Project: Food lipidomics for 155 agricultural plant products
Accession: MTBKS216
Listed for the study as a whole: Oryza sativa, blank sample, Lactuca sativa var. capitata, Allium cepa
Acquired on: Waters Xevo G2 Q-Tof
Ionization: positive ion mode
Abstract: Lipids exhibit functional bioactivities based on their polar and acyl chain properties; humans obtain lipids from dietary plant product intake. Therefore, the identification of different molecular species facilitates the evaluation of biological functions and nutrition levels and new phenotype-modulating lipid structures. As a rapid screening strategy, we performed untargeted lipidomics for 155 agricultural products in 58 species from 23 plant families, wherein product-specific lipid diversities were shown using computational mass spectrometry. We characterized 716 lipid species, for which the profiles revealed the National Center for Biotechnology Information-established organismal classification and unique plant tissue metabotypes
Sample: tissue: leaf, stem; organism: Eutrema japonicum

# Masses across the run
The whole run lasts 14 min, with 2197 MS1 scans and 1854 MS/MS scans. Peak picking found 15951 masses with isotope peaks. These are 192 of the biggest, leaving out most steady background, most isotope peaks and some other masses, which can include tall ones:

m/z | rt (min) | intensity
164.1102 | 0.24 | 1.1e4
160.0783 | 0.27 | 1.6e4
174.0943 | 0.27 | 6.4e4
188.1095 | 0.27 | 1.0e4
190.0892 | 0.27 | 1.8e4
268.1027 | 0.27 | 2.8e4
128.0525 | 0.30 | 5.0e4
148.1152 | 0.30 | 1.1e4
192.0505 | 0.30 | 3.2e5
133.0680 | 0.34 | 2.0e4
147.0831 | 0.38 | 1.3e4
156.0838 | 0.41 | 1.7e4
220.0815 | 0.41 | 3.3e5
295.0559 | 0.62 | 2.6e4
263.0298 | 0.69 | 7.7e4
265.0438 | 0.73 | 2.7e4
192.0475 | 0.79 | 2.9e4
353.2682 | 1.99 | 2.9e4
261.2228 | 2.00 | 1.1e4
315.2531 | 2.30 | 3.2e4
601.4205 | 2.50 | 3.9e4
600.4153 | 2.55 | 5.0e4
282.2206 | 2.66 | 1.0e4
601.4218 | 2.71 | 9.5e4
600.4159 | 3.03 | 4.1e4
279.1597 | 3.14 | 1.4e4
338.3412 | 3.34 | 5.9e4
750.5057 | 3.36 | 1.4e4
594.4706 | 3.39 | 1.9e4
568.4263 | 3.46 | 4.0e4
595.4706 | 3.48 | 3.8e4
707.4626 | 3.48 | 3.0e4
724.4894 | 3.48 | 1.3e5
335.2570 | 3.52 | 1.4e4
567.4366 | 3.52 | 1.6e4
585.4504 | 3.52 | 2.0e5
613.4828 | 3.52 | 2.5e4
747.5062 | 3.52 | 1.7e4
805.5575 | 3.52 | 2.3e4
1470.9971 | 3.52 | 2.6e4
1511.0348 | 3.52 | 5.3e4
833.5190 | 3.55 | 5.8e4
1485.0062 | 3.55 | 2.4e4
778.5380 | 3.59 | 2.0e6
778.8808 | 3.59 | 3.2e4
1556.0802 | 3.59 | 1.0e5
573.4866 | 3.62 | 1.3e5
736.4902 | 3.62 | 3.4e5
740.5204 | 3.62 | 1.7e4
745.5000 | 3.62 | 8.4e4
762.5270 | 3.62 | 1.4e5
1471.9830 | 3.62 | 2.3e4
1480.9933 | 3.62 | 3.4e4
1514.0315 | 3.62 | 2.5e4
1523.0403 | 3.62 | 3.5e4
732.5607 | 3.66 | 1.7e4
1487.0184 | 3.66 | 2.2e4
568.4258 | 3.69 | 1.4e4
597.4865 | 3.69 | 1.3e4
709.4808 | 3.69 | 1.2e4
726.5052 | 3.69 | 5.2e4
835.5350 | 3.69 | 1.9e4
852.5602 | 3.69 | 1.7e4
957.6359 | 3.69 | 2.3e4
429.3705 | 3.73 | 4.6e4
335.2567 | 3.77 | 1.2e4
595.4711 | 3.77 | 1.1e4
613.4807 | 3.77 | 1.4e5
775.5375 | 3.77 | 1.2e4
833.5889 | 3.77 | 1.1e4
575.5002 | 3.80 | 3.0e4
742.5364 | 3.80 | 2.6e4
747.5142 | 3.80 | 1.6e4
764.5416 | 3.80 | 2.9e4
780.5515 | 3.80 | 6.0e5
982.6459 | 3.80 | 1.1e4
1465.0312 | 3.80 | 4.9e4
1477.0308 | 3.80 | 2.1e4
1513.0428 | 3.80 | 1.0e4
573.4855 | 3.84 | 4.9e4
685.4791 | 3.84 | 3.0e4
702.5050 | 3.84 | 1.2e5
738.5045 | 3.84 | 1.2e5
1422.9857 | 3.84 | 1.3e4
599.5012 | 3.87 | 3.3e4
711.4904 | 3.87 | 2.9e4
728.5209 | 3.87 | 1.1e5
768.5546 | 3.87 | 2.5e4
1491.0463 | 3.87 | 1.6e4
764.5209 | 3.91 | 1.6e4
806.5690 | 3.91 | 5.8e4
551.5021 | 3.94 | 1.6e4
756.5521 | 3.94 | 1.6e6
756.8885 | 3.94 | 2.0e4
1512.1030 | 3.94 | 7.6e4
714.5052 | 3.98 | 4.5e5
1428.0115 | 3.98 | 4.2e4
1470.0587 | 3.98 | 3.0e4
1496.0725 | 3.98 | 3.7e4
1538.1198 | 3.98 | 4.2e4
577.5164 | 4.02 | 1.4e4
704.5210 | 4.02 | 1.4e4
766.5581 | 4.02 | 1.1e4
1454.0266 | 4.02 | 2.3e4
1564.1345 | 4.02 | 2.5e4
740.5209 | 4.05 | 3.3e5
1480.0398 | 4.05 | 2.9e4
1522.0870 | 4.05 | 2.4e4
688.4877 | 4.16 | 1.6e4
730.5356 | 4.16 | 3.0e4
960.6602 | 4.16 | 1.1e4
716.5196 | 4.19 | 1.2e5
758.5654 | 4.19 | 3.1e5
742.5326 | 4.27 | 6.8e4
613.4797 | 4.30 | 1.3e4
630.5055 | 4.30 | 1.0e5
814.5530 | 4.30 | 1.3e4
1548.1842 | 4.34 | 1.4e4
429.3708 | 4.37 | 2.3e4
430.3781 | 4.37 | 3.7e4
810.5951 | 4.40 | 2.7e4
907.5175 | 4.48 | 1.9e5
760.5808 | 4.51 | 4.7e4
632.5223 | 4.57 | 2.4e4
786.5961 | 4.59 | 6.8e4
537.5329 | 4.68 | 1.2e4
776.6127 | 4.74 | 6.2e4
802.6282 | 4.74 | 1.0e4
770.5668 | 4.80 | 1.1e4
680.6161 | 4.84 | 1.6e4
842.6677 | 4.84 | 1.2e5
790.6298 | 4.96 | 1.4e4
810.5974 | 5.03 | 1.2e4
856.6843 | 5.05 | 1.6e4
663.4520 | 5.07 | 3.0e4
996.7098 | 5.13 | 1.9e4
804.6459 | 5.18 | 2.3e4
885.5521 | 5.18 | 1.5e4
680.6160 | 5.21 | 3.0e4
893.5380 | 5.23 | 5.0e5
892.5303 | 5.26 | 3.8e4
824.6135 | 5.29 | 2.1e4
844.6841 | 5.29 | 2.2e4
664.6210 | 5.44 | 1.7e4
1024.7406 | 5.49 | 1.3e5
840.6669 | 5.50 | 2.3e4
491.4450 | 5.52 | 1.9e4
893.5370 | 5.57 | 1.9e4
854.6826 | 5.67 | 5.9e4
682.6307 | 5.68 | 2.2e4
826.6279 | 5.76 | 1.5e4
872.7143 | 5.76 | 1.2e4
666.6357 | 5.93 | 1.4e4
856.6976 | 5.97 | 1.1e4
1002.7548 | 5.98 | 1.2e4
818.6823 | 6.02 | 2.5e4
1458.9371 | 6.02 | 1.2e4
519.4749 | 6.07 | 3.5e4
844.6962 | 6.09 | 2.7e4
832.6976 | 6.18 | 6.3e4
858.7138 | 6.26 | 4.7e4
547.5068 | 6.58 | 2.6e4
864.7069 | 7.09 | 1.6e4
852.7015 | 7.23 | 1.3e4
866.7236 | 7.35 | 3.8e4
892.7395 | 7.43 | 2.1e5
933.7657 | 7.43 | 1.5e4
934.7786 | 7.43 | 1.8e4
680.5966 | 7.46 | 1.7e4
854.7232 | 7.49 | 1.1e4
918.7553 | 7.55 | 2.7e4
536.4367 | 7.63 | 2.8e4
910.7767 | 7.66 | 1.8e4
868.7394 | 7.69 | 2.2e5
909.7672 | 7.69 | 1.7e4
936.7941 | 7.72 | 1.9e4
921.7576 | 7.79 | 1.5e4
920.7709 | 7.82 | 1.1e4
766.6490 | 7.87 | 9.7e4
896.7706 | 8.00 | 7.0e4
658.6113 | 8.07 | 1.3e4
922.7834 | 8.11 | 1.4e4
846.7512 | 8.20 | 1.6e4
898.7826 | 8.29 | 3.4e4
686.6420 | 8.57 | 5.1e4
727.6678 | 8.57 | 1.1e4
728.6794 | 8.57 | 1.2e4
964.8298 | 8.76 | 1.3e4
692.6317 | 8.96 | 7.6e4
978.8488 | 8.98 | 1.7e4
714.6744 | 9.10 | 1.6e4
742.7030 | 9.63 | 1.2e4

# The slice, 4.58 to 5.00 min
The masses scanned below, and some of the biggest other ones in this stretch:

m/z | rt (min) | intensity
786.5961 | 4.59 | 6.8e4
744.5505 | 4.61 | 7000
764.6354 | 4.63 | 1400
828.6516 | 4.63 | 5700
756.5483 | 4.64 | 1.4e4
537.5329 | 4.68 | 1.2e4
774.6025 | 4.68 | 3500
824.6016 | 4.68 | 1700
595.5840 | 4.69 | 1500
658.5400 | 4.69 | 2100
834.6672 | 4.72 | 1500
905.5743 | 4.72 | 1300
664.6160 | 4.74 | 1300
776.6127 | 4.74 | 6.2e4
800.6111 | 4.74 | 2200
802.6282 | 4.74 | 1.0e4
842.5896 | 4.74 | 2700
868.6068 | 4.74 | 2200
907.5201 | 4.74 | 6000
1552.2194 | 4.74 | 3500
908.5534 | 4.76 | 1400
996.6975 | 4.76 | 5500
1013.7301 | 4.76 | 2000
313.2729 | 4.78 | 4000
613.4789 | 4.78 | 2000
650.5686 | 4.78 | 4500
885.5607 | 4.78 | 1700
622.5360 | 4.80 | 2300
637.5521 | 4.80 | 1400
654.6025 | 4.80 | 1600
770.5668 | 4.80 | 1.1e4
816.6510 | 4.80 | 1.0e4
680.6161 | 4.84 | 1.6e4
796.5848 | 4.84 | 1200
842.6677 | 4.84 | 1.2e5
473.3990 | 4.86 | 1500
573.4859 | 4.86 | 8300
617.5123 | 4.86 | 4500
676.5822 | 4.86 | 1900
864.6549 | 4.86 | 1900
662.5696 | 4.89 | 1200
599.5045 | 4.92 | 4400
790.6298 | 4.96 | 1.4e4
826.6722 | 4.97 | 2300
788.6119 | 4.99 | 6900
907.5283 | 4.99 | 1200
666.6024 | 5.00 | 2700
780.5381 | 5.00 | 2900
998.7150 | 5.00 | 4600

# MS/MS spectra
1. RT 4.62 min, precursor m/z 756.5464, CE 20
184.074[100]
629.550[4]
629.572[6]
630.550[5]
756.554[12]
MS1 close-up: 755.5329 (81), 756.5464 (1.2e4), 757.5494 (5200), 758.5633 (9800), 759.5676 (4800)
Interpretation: Ion C42H79NO8P+, likely [M+H]+ of C42H78NO8P; structure open.

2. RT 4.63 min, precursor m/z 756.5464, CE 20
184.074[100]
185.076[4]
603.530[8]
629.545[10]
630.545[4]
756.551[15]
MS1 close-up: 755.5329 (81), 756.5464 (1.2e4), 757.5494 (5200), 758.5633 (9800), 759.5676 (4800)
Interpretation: Ion C42H79NO8P+, likely [M+H]+ of C42H78NO8P; structure open. Likely class: Glycerophospholipids.

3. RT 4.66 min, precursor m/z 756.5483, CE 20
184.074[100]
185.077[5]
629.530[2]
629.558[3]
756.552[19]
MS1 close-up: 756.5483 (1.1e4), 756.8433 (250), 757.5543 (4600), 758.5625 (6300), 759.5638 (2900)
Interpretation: PC 34:3, C42H78NO8P, [M+H]+; phosphatidylcholine by its class-specific fragments. Only the total of carbons and double bonds is known.

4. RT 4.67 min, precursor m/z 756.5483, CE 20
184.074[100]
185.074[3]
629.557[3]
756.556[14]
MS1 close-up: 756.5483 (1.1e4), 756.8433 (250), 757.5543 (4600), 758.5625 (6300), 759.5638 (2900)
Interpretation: [M+H]+ of PC 34:3, C42H78NO8P (rule-based lipid annotation).

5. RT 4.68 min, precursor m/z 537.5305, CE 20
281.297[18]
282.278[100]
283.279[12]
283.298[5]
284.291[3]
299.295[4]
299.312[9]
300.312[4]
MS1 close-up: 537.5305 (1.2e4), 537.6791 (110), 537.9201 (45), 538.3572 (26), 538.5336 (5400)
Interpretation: Assigned ions: 283.298 C19H39O+, 282.278 C18H36NO+, 281.297 C18H37N2+. [M+H]+ of C34H68N2O2; a weak lead is N-[2-(hexadecanoylamino)ethyl]hexadecanamide, CCCCCCCCCCCCCCCC(=O)NCCNC(=O)CCCCCCCCCCCCCCC or something close to it. Likely class: Fatty Acyls.

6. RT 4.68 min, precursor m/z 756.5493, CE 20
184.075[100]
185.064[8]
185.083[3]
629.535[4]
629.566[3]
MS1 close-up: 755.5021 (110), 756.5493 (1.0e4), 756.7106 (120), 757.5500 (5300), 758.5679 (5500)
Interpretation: phosphatidylcholine; PC 34:3; C42H78NO8P; [M+H]+. Sum composition; the individual chains are not resolved.

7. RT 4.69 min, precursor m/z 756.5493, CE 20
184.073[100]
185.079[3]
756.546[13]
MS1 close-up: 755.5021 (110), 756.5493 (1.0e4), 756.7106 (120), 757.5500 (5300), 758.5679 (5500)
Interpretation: Level 3: PC 34:3 | C42H78NO8P | [M+H]+.

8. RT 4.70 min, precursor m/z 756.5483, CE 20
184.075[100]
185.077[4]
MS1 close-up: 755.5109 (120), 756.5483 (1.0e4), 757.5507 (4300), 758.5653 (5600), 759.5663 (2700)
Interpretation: Level 3: PC 34:3 | C42H78NO8P | [M+H]+.

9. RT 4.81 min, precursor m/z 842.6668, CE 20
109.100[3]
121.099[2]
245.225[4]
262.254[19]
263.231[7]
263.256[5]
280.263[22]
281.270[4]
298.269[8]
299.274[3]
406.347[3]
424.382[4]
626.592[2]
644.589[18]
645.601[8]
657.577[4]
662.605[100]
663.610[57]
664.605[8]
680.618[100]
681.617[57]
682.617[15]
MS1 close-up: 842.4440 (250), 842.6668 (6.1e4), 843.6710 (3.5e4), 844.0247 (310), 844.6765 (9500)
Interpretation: The ion is C48H92NO10+. Likely class: Sphingolipids.

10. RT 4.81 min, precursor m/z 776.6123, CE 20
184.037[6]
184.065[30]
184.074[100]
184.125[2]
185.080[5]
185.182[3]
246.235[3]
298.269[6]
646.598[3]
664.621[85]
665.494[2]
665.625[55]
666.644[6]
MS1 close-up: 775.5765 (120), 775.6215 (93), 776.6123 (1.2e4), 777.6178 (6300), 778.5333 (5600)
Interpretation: Peaks explained: 666.644 C42H84NO4+, 184.037 C4H11NO5P+. Level 3: PC 35:0 | C43H86NO8P | [M+H]+. Only the total of carbons and double bonds is known.

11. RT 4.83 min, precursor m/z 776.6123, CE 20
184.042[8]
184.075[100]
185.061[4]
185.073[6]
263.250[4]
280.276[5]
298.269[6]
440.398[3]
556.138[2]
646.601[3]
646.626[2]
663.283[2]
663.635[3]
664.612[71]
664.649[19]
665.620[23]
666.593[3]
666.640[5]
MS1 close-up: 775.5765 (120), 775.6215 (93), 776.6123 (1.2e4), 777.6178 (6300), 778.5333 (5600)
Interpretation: Peaks explained: 666.640 C42H84NO4+, 185.061 C12H9O2+. Lipid: PC 35:0 (C43H86NO8P, [M+H]+). Sum composition; the individual chains are not resolved.

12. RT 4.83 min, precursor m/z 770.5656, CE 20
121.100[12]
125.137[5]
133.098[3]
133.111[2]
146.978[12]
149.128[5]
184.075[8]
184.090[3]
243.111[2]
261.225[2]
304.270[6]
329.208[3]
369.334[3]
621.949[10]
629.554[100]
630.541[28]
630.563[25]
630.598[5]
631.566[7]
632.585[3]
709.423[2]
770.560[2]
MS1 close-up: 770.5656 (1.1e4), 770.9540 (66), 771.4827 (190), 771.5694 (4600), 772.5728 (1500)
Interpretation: The ion is C43H81NO8P+. Likely class: Glycerophospholipids.

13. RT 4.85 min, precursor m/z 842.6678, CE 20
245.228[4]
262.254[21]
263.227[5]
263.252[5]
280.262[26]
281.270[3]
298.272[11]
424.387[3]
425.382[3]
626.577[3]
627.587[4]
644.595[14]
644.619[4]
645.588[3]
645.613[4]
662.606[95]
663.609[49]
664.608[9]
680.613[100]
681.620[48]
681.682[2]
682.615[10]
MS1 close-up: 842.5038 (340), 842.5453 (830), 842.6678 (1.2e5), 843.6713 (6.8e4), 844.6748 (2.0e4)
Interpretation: The ion is C48H92NO10+. Likely class: Sphingolipids.

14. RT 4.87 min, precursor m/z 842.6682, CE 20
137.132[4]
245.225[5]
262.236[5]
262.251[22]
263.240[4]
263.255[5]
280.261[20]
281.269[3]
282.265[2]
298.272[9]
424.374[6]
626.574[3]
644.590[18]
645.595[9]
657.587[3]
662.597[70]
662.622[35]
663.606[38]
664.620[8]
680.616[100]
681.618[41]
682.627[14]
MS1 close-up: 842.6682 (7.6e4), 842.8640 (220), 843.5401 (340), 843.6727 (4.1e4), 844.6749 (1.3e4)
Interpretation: Peaks explained: 680.616 C42H82NO5+, 662.597 C38H80NO7+. The ion is C48H92NO10+. Likely class: Sphingolipids.

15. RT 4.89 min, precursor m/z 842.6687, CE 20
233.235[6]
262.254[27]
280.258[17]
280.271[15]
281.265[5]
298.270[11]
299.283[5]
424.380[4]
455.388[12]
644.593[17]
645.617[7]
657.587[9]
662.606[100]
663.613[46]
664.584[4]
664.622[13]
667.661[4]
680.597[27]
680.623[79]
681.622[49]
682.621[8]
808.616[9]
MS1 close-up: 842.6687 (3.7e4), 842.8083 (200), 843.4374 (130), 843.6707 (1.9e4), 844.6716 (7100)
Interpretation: Precursor loses C6H10O5 to 680.623, C6H12O6 to 662.606. Assigned product ions: 681.622 C46H81O3+, 680.623 C42H82NO5+, 663.613 C46H79O2+, 662.606 C42H80NO4+. Tentatively the lipid HexCer 42:2;O4 (C48H91NO10, [M+H]+).

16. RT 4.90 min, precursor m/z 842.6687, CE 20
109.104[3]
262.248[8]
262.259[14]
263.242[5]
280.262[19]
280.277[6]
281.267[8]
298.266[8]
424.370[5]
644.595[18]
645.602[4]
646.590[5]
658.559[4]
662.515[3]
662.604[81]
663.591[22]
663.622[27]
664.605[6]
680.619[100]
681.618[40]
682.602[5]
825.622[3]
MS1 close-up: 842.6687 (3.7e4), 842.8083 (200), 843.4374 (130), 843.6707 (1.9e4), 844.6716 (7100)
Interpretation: The ion is C48H92NO10+. Likely class: Sphingolipids.

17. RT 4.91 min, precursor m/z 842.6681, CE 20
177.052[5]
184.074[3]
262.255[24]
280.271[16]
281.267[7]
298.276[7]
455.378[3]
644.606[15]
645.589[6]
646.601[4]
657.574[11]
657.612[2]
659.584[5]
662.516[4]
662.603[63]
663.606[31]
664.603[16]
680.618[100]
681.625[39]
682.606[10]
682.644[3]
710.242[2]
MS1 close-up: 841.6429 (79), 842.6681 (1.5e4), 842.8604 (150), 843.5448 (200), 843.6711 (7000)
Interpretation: Precursor loses C6H10O5 to 680.618, C6H12O6 to 662.603. Probably HexCer 42:2;O4, C48H91NO10, as [M+H]+.

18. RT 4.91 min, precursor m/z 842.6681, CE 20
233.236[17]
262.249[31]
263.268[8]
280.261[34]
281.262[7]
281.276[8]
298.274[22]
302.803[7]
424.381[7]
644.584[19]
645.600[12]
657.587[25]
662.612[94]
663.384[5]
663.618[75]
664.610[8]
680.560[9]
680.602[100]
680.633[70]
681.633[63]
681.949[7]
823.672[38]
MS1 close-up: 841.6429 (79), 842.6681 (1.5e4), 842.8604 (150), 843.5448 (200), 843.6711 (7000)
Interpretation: Precursor loses C6H12O6 to 662.612. Fragments: 680.602 C45H78NO3+, 662.612 C42H80NO4+. Ion C48H92NO10+, likely [M+H]+ of C48H91NO10; structure open.

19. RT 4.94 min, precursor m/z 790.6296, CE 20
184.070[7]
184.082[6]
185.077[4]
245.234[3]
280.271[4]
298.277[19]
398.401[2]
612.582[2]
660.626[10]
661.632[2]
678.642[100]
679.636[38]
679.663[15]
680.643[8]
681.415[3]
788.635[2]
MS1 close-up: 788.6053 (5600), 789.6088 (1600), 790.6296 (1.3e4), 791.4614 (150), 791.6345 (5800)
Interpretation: Best ion formula, uncertain: C44H89NO8P+.

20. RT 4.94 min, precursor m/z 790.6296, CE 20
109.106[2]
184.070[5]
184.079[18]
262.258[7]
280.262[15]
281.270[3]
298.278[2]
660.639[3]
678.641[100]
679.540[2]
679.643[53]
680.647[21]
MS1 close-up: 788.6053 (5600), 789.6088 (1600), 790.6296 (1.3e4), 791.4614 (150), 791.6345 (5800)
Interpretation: Best ion formula, uncertain: C44H89NO8P+.

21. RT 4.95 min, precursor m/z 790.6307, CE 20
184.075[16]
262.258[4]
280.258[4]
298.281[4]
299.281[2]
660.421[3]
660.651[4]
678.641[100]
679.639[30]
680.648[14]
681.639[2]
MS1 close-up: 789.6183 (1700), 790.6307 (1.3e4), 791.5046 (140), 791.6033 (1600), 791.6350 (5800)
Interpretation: Best ion formula, uncertain: C44H89NO8P+.

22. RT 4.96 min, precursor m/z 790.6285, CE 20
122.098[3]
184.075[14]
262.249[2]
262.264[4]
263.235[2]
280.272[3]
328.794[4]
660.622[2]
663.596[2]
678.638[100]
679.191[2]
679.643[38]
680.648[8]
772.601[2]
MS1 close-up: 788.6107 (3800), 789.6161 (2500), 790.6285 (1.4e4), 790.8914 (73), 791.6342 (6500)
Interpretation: Best ion formula, uncertain: C44H89NO8P+.

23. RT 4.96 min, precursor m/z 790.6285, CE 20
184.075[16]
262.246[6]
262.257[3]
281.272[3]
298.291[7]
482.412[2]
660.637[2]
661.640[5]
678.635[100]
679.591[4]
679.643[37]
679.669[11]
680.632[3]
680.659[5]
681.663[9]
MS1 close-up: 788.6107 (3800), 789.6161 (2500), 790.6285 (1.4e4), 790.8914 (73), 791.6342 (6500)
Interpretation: Best ion formula, uncertain: C44H89NO8P+.

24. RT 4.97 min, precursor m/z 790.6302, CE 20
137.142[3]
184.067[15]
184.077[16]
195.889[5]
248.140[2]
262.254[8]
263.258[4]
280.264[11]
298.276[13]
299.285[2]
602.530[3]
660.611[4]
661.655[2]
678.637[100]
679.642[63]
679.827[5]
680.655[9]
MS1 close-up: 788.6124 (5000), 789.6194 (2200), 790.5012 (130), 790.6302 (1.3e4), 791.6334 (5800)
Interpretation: Assigned product ions: 298.276 C18H36NO2+, 280.264 C18H34NO+, 262.254 C18H32N+, 184.077 C12H10NO+. Best ion formula, uncertain: C44H89NO8P+.

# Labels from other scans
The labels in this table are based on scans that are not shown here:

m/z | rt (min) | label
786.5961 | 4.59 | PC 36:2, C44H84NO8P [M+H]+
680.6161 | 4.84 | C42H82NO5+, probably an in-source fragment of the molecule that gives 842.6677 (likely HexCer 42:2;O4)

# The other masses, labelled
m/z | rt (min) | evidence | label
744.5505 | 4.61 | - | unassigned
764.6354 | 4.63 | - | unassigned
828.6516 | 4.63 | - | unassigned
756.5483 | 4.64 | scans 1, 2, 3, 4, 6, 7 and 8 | PC 34:3, C42H78NO8P [M+H]+
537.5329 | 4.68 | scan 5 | tentatively N-[2-(hexadecanoylamino)ethyl]hexadecanamide or an isomer, C34H68N2O2 [M+H]+, usually a lab contaminant
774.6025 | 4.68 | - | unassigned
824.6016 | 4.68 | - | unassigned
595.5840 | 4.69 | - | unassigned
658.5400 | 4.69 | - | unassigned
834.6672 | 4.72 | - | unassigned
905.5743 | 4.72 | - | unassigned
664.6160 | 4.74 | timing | probably an in-source fragment of the molecule that gives 776.6127 (PC 35:0)
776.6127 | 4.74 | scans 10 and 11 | PC 35:0, C43H86NO8P [M+H]+
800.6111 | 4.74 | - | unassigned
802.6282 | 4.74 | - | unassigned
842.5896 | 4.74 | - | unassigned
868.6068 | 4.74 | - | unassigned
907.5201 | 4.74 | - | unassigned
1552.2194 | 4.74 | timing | probably [2M+H]+ of the molecule that gives 776.6127 (PC 35:0)
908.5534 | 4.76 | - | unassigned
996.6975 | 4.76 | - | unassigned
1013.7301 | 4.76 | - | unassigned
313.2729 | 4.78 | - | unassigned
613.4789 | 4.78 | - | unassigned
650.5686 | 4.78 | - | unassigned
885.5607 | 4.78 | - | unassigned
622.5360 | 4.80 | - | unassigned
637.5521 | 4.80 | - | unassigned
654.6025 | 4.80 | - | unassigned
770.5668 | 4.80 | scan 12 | C43H81NO8P+
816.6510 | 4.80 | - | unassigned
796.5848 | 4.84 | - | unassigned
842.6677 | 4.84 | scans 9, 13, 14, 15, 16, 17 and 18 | likely HexCer 42:2;O4, C48H91NO10 [M+H]+
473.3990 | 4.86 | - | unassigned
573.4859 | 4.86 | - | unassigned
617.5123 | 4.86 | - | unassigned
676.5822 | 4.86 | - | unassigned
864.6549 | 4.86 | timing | probably [M+Na]+ of the molecule that gives 842.6677 (likely HexCer 42:2;O4)
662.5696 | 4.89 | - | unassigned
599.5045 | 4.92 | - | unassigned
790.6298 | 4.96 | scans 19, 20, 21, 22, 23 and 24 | tentatively C44H89NO8P+
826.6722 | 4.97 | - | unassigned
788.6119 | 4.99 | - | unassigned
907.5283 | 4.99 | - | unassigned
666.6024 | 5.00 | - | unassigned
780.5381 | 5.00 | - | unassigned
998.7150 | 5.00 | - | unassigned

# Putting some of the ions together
- At 4.74 min, 3 masses probably come from one molecule, PC 35:0 (C43H86NO8P): 776.6127 [M+H]+, 1552.2194 [2M+H]+ and 664.6160 fragment.
- At 4.84 min, 3 masses probably come from one molecule, likely HexCer 42:2;O4 (C48H91NO10): 842.6677 [M+H]+, 864.6549 [M+Na]+ and 680.6161 fragment.